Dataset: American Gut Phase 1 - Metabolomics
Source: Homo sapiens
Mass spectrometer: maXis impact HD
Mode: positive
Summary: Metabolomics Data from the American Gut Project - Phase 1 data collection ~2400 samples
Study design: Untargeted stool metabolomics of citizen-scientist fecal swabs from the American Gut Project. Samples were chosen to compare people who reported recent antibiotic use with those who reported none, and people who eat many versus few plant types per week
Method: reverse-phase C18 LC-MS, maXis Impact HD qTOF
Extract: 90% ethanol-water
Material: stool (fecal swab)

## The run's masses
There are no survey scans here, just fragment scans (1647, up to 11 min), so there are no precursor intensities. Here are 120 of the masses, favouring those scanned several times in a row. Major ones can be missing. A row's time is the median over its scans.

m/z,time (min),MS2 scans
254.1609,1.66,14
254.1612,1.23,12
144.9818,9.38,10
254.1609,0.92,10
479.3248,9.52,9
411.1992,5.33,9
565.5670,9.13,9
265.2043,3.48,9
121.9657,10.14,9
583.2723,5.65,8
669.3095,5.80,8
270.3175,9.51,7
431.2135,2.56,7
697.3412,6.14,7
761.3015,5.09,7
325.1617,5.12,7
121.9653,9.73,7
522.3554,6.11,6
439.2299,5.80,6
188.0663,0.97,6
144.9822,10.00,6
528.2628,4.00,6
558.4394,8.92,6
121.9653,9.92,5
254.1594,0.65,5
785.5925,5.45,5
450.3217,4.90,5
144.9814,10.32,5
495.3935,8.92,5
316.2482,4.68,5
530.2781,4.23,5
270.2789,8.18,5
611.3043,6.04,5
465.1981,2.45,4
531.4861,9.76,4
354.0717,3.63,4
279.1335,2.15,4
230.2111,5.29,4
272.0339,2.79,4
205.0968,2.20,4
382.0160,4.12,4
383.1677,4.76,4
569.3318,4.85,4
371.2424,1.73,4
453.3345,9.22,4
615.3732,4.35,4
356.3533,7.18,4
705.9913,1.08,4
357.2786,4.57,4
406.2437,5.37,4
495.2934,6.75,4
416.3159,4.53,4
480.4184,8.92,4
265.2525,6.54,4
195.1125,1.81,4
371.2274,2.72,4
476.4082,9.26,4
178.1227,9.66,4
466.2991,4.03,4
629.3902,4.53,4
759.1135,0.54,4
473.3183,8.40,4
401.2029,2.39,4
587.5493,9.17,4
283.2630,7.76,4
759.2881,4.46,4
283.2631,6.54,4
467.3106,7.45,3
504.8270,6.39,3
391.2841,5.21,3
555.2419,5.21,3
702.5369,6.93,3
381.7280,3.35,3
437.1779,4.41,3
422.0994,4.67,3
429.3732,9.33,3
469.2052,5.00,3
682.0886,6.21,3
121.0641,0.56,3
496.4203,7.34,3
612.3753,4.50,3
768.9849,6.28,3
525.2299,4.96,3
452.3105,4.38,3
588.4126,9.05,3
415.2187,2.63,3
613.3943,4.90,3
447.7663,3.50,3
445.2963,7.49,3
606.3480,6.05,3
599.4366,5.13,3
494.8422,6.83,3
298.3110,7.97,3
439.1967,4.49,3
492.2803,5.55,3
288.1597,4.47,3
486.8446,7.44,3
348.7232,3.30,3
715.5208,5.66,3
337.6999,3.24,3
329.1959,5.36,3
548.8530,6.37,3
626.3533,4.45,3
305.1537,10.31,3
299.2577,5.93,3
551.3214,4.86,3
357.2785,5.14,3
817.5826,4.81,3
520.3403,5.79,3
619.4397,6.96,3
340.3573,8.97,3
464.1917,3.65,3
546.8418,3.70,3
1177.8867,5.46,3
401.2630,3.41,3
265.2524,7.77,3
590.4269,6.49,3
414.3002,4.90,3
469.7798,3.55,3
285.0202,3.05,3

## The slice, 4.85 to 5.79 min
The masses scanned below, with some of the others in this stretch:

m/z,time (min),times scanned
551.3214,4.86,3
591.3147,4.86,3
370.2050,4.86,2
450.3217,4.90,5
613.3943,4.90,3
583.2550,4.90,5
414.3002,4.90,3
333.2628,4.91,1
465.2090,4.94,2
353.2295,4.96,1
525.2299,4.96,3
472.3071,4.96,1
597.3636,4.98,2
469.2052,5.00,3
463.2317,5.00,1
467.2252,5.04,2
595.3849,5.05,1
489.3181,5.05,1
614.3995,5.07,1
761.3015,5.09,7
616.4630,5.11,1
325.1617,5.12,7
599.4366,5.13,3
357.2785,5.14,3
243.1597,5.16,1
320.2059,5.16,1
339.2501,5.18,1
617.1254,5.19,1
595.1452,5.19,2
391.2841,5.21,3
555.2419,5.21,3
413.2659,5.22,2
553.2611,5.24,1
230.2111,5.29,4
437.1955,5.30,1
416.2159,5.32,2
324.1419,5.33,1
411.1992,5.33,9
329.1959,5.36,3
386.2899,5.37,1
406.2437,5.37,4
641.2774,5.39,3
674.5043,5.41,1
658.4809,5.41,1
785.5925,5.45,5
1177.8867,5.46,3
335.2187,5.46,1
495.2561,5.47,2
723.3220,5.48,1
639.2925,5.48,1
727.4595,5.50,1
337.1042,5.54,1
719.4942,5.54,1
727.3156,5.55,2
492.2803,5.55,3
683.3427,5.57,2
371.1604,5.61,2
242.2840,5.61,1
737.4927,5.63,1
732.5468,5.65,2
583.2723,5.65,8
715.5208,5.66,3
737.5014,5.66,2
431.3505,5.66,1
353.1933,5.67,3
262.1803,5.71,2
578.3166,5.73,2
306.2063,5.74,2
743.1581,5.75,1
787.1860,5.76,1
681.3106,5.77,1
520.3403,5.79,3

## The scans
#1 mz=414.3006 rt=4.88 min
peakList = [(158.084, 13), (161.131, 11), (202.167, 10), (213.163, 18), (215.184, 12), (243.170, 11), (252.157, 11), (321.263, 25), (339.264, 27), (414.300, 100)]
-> Ion formula C26H40NO3+; adduct and structure open. This scan alone may not settle the call.

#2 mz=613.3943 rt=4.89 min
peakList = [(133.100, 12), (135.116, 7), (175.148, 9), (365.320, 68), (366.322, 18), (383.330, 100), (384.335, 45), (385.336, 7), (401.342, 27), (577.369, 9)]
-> Ion formula C33H57O10+; adduct and structure open. This scan alone may not settle the call.

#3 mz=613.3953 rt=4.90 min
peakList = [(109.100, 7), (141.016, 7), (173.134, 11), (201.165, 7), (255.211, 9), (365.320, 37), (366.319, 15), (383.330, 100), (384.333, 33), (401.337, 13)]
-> Ion formula C33H57O10+; adduct and structure open. This scan alone may not settle the call.

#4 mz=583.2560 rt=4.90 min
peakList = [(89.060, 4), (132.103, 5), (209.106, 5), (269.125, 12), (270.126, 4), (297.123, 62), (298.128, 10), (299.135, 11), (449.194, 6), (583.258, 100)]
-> Low-mass fragments fit 89.060 C4H9O2+. Candidate ion formulas, none certain: C31H40N2O7P+ 0.31.

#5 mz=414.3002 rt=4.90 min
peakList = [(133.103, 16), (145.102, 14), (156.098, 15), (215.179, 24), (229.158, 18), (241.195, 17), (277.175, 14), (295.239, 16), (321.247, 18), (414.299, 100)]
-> Ion formula probably C26H40NO3+. Possibly formed in the source.

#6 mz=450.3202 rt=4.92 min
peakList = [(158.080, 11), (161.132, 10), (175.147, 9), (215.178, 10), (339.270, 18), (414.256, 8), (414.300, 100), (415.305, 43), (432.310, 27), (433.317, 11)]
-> Glycoursodeoxycholic acid, CC(CCC(=O)NCC(=O)O)C1CCC2C3C(O)CC4CC(O)CCC4(C)C3CCC12C or a close isomer (C26H43NO5, [M+H]+).
Peak assignments: 432.310: C26H42NO4+ | 414.300: C26H40NO3+ | 215.178: C16H23+ | 175.147: C13H19+ | 161.132: C12H17+ | 158.080: C7H12NO3+

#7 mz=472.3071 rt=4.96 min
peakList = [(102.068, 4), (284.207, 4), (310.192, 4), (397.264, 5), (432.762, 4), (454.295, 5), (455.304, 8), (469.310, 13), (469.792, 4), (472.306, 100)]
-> Losses from the precursor: H2O to 454.295.

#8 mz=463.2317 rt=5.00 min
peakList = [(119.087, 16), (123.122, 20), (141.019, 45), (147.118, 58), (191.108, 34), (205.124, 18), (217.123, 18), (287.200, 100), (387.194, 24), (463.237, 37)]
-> Ion formula C25H35O8+; adduct and structure open. This scan alone may not settle the call.

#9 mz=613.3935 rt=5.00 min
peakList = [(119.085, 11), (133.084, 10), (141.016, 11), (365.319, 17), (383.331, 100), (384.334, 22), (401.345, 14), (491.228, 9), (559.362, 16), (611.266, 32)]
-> Likely formula C33H56O10 ([M+H]+, ion C33H57O10+). This scan alone may not settle the call.
Peak assignments: 559.362: C33H51O7+ | 383.331: C27H43O+ | 119.085: C9H11+

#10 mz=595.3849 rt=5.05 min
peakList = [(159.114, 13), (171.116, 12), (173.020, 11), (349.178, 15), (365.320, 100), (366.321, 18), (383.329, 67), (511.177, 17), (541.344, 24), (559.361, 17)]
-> Ion formula probably C33H55O9+. Likely class: Steroids and steroid derivatives.
Possible structures for C33H56O10 [M+H-H2O]+ (probability): cholestane-3,7,12,25-tetrol-3-glucuronide, CC(CCCC(C)(C)O)C1CCC2C3C(O)CC4CC(OC5OC(C(=O)O)C(O)C(O)C5O)CCC4(C)C3CC(O)C12C: 0.15 | none of these: 0.85
Peak assignments: 559.361: C33H51O7+ | 383.329: C27H43O+ | 365.320: C27H41+ | 171.116: C13H15+

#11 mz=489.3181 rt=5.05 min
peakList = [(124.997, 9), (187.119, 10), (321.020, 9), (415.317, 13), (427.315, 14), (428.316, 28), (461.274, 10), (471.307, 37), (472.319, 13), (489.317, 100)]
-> Ion formula probably C27H46NaO6+.

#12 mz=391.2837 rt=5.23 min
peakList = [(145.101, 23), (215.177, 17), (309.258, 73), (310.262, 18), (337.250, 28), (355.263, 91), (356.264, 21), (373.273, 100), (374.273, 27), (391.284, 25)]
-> Likely formula C24H38O4 ([M+H]+, ion C24H39O4+). This scan alone may not settle the call.
Possible structures for C24H38O4 [M+H]+ (probability): 3a,7k-chenodeoxy-cholic-acid, CC(CCC(=O)O)C1CCC2C3C(=O)CC4CC(O)CCC4(C)C3CCC12C: 0.06 | 3beta-Hydroxy-11-oxo-5beta-cholan-24-oic Acid, CC(CCC(=O)O)C1CCC2C3CCC4CC(O)CCC4(C)C3C(=O)CC12C: 0.04 | none of these: 0.90
Peak assignments: 391.284: C24H39O4+ precursor | 373.273: C24H37O3+ | 355.263: C24H35O2+ | 337.250: C24H33O+ | 145.101: C11H13+

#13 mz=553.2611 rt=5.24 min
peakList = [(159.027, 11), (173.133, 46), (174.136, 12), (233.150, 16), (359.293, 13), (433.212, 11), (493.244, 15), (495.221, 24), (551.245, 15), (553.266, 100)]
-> Unassigned.

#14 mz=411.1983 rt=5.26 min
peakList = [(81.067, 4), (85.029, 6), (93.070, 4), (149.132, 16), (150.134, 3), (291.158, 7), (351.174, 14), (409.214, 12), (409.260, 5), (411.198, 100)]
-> Ion formula probably C19H32NaO8+.

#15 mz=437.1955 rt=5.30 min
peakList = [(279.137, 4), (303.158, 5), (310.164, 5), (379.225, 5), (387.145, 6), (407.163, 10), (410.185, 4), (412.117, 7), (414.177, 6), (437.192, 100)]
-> Losses from the precursor: HCN to 410.185.

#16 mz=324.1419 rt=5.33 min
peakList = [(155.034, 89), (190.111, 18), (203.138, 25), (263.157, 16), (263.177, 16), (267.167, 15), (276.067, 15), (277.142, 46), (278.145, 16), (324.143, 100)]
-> Ion formula probably C14H23NNaO6+. This spectrum alone may not be enough to confirm it.

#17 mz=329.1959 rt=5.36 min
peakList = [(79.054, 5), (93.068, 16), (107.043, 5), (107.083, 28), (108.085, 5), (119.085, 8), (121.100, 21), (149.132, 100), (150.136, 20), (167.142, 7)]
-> Likely formula C17H28O6 ([M+H]+, ion C17H29O6+). This scan alone may not settle the call.
Peak assignments: 167.142: C11H19O+ | 149.132: C11H17+ | 121.100: C9H13+ | 119.085: C9H11+ | 79.054: C6H7+

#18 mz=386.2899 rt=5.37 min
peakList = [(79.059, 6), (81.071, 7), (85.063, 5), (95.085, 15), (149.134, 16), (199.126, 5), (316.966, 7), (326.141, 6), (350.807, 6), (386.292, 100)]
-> Low-mass fragments fit 95.085 C7H11+.

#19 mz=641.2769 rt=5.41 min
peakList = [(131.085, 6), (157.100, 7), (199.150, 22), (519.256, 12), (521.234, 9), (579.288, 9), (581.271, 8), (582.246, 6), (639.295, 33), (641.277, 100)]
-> Ion formula probably C29H46NaO14+. This scan alone may not settle the call.

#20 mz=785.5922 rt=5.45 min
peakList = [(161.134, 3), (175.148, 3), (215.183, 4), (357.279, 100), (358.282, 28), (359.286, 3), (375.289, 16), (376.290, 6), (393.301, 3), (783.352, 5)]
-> Ion formula C48H81O8+; adduct and structure open. This scan alone may not settle the call.
Peak assignments: 375.289: C24H39O3+ | 357.279: C24H37O2+

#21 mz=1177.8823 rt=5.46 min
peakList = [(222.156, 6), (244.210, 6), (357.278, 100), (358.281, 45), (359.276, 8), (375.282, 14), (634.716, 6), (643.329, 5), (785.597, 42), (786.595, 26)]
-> Ion formula probably C71H122N2O9P+. This scan alone may not settle the call.
Peak assignments: 786.595: C44H85NO8P+ | 785.597: C52H82O3P+ | 375.282: C19H39N2O5+ | 357.278: C24H37O2+

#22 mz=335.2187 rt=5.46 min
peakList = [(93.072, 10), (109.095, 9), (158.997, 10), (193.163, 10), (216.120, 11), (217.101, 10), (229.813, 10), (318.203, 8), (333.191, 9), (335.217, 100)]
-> Ion formula probably C18H32NaO4+. Another ion of the same compound would help confirm this.

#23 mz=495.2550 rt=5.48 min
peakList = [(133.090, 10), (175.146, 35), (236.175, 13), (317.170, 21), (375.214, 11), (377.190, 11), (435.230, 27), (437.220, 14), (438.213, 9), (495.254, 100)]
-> Ion formula probably C24H40NaO9+. This scan alone may not settle the call.

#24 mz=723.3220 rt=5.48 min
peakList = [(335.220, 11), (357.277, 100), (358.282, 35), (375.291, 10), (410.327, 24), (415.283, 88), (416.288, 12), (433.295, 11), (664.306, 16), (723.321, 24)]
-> Ion formula probably C34H52NaO15+. This scan alone may not settle the call.
Peak assignments: 723.321: C34H52NaO15+ precursor | 433.295: C26H41O5+ | 415.283: C26H39O4+ | 357.277: C24H37O2+ | 335.220: C20H31O4+

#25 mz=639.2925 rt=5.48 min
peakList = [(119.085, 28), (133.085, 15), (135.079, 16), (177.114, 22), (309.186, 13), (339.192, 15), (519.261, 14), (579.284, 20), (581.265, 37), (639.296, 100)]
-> Low-mass fragments fit 133.085 C6H13O3+, 119.085 C9H11+. Commonly read as 133.085 (polyethylene glycol unit), though other structures fit.

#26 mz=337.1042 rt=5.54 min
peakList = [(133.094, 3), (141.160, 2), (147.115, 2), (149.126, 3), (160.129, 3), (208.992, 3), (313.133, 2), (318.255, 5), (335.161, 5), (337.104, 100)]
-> Ion formula probably C18H18NaO5+. This scan alone may not settle the call.

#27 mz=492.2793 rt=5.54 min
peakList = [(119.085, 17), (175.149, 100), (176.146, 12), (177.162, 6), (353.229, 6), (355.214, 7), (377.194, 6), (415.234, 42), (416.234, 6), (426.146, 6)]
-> Ion formula C23H42NO10+; adduct and structure open. This scan alone may not settle the call.

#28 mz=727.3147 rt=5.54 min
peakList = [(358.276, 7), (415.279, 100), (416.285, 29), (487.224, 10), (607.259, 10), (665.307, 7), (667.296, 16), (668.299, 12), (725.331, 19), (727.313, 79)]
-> Ion formula probably C33H52NaO16+. This scan alone may not settle the call.
Peak assignments: 727.313: C33H52NaO16+ precursor | 667.296: C33H47O14+ | 607.259: C27H43O15+ | 415.279: C24H40NaO4+

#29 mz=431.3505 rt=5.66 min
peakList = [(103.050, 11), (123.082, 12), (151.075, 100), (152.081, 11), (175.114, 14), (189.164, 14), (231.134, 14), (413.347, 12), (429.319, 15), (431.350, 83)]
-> Ion formula probably C28H47O3+. This scan alone may not settle the call.
Peak assignments: 431.350: C28H47O3+ precursor | 189.164: C14H21+ | 151.075: C9H11O2+

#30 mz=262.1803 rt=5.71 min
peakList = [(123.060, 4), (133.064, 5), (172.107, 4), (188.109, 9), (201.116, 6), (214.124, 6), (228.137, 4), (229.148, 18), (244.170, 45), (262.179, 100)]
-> Ion formula C16H24NO2+; adduct and structure open.
Peak assignments: 262.179: C16H24NO2+ precursor | 244.170: C16H22NO+ | 228.137: C15H18NO+ | 133.064: C9H9O+

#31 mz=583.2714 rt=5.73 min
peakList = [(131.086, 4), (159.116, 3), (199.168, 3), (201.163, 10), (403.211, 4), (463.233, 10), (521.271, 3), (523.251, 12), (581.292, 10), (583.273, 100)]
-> Likely formula C27H44O12 ([M+Na]+, ion C27H44NaO12+).

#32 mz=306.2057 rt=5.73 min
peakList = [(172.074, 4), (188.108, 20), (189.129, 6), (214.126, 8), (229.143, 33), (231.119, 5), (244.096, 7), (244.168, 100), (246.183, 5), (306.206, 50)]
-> Likely formula C18H27NO3 ([M+H]+, ion C18H28NO3+). This scan alone may not settle the call.
Possible structures for C18H27NO3 [M+H]+ (probability): Droxypropine, CCC(=O)C1(c2ccccc2)CCN(CCOCCO)CC1: 0.38 | none of these: 0.62
Peak assignments: 306.206: C18H28NO3+ precursor | 244.168: C16H22NO+

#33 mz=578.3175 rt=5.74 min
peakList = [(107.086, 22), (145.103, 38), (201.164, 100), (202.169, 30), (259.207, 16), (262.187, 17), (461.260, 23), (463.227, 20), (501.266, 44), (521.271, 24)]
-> Comes out with scan 31, and together they fit one molecule, C27H44O12, as [M+Na]+ there and [M+NH4]+ here. That would make the ion C27H48NO12+.

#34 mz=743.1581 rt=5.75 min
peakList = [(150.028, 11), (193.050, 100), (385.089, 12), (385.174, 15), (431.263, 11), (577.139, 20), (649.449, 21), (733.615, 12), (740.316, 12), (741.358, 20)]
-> Ion formula probably C38H31O16+. This scan alone may not settle the call.

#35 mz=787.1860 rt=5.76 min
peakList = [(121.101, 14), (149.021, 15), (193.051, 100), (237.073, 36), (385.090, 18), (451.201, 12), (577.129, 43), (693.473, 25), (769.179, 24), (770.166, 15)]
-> Ion formula probably C40H35O17+.

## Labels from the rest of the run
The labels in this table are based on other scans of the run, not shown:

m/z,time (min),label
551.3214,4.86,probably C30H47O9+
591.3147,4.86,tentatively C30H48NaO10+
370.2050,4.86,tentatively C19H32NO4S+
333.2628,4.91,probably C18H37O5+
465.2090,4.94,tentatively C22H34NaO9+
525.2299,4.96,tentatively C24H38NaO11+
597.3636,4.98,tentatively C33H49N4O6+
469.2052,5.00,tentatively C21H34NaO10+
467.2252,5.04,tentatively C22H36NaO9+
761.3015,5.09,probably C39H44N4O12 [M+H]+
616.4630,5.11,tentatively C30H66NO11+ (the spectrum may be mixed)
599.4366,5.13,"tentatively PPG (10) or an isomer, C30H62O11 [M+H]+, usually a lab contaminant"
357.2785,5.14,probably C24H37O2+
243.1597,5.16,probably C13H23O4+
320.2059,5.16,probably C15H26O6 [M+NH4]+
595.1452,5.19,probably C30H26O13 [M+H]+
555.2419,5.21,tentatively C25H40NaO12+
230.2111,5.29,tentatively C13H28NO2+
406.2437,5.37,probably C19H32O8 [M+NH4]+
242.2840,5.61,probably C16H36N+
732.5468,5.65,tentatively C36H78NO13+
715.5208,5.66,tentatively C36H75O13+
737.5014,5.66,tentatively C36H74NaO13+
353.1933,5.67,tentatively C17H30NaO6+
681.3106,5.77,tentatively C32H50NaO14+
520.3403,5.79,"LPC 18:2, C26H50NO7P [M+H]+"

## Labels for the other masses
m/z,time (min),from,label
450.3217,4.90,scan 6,"Glycoursodeoxycholic acid or an isomer, C26H43NO5 [M+H]+"
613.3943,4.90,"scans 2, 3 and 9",probably C33H56O10 [M+H]+
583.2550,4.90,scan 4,no label
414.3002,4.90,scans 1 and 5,probably C26H40NO3+
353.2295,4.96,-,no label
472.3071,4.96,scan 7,no label
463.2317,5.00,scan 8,probably C25H35O8+
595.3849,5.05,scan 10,tentatively C33H55O9+
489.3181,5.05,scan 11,tentatively C27H46NaO6+
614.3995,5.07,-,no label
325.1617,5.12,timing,probably [M+Na]+ of the molecule that gives 320.2059 (C15H26O6)
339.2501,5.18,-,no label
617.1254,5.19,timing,probably [M+Na]+ of the molecule that gives 595.1452 (C30H26O13)
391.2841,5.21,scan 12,probably C24H38O4 [M+H]+
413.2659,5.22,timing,probably [M+Na]+ of the molecule that gives 391.2841 (C24H38O4)
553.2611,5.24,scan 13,no label
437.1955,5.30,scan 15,no label
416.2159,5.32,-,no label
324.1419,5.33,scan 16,tentatively C14H23NNaO6+
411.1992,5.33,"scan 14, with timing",probably [M+Na]+ of the molecule that gives 406.2437 (C19H32O8)
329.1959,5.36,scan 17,probably C17H28O6 [M+H]+
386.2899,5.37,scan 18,no label
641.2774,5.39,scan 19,tentatively C29H46NaO14+
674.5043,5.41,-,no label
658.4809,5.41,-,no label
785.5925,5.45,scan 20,probably C48H81O8+
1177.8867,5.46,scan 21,tentatively C71H122N2O9P+
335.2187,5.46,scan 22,tentatively C18H32NaO4+
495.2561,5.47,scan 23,tentatively C24H40NaO9+
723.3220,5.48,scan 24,tentatively C34H52NaO15+
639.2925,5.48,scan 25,no label
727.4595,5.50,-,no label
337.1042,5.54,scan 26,tentatively C18H18NaO5+
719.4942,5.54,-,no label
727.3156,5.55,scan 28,tentatively C33H52NaO16+
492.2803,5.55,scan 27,probably C23H42NO10+
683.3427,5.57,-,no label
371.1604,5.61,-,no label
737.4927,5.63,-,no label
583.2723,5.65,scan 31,probably C27H44O12 [M+Na]+
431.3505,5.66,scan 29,tentatively C28H47O3+
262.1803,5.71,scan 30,C16H24NO2+
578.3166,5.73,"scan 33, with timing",probably [M+NH4]+ of the molecule that gives 583.2723 (C27H44O12)
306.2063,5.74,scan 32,probably C18H27NO3 [M+H]+
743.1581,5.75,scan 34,tentatively C38H31O16+
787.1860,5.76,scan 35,tentatively C40H35O17+

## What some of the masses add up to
- At 5.16 min, 2 masses probably come from one molecule, C15H26O6: 320.2059 [M+NH4]+ and 325.1617 [M+Na]+.
- At 5.19 min, 2 masses probably come from one molecule, C30H26O13: 595.1452 [M+H]+ and 617.1254 [M+Na]+.
- At 5.21 min, 2 masses probably come from one molecule, C24H38O4: 391.2841 [M+H]+ and 413.2659 [M+Na]+.
- At 5.37 min, 2 masses probably come from one molecule, C19H32O8: 406.2437 [M+NH4]+ and 411.1992 [M+Na]+.
- At 5.65 min, 2 masses probably come from one molecule, C27H44O12: 583.2723 [M+Na]+ and 578.3166 [M+NH4]+.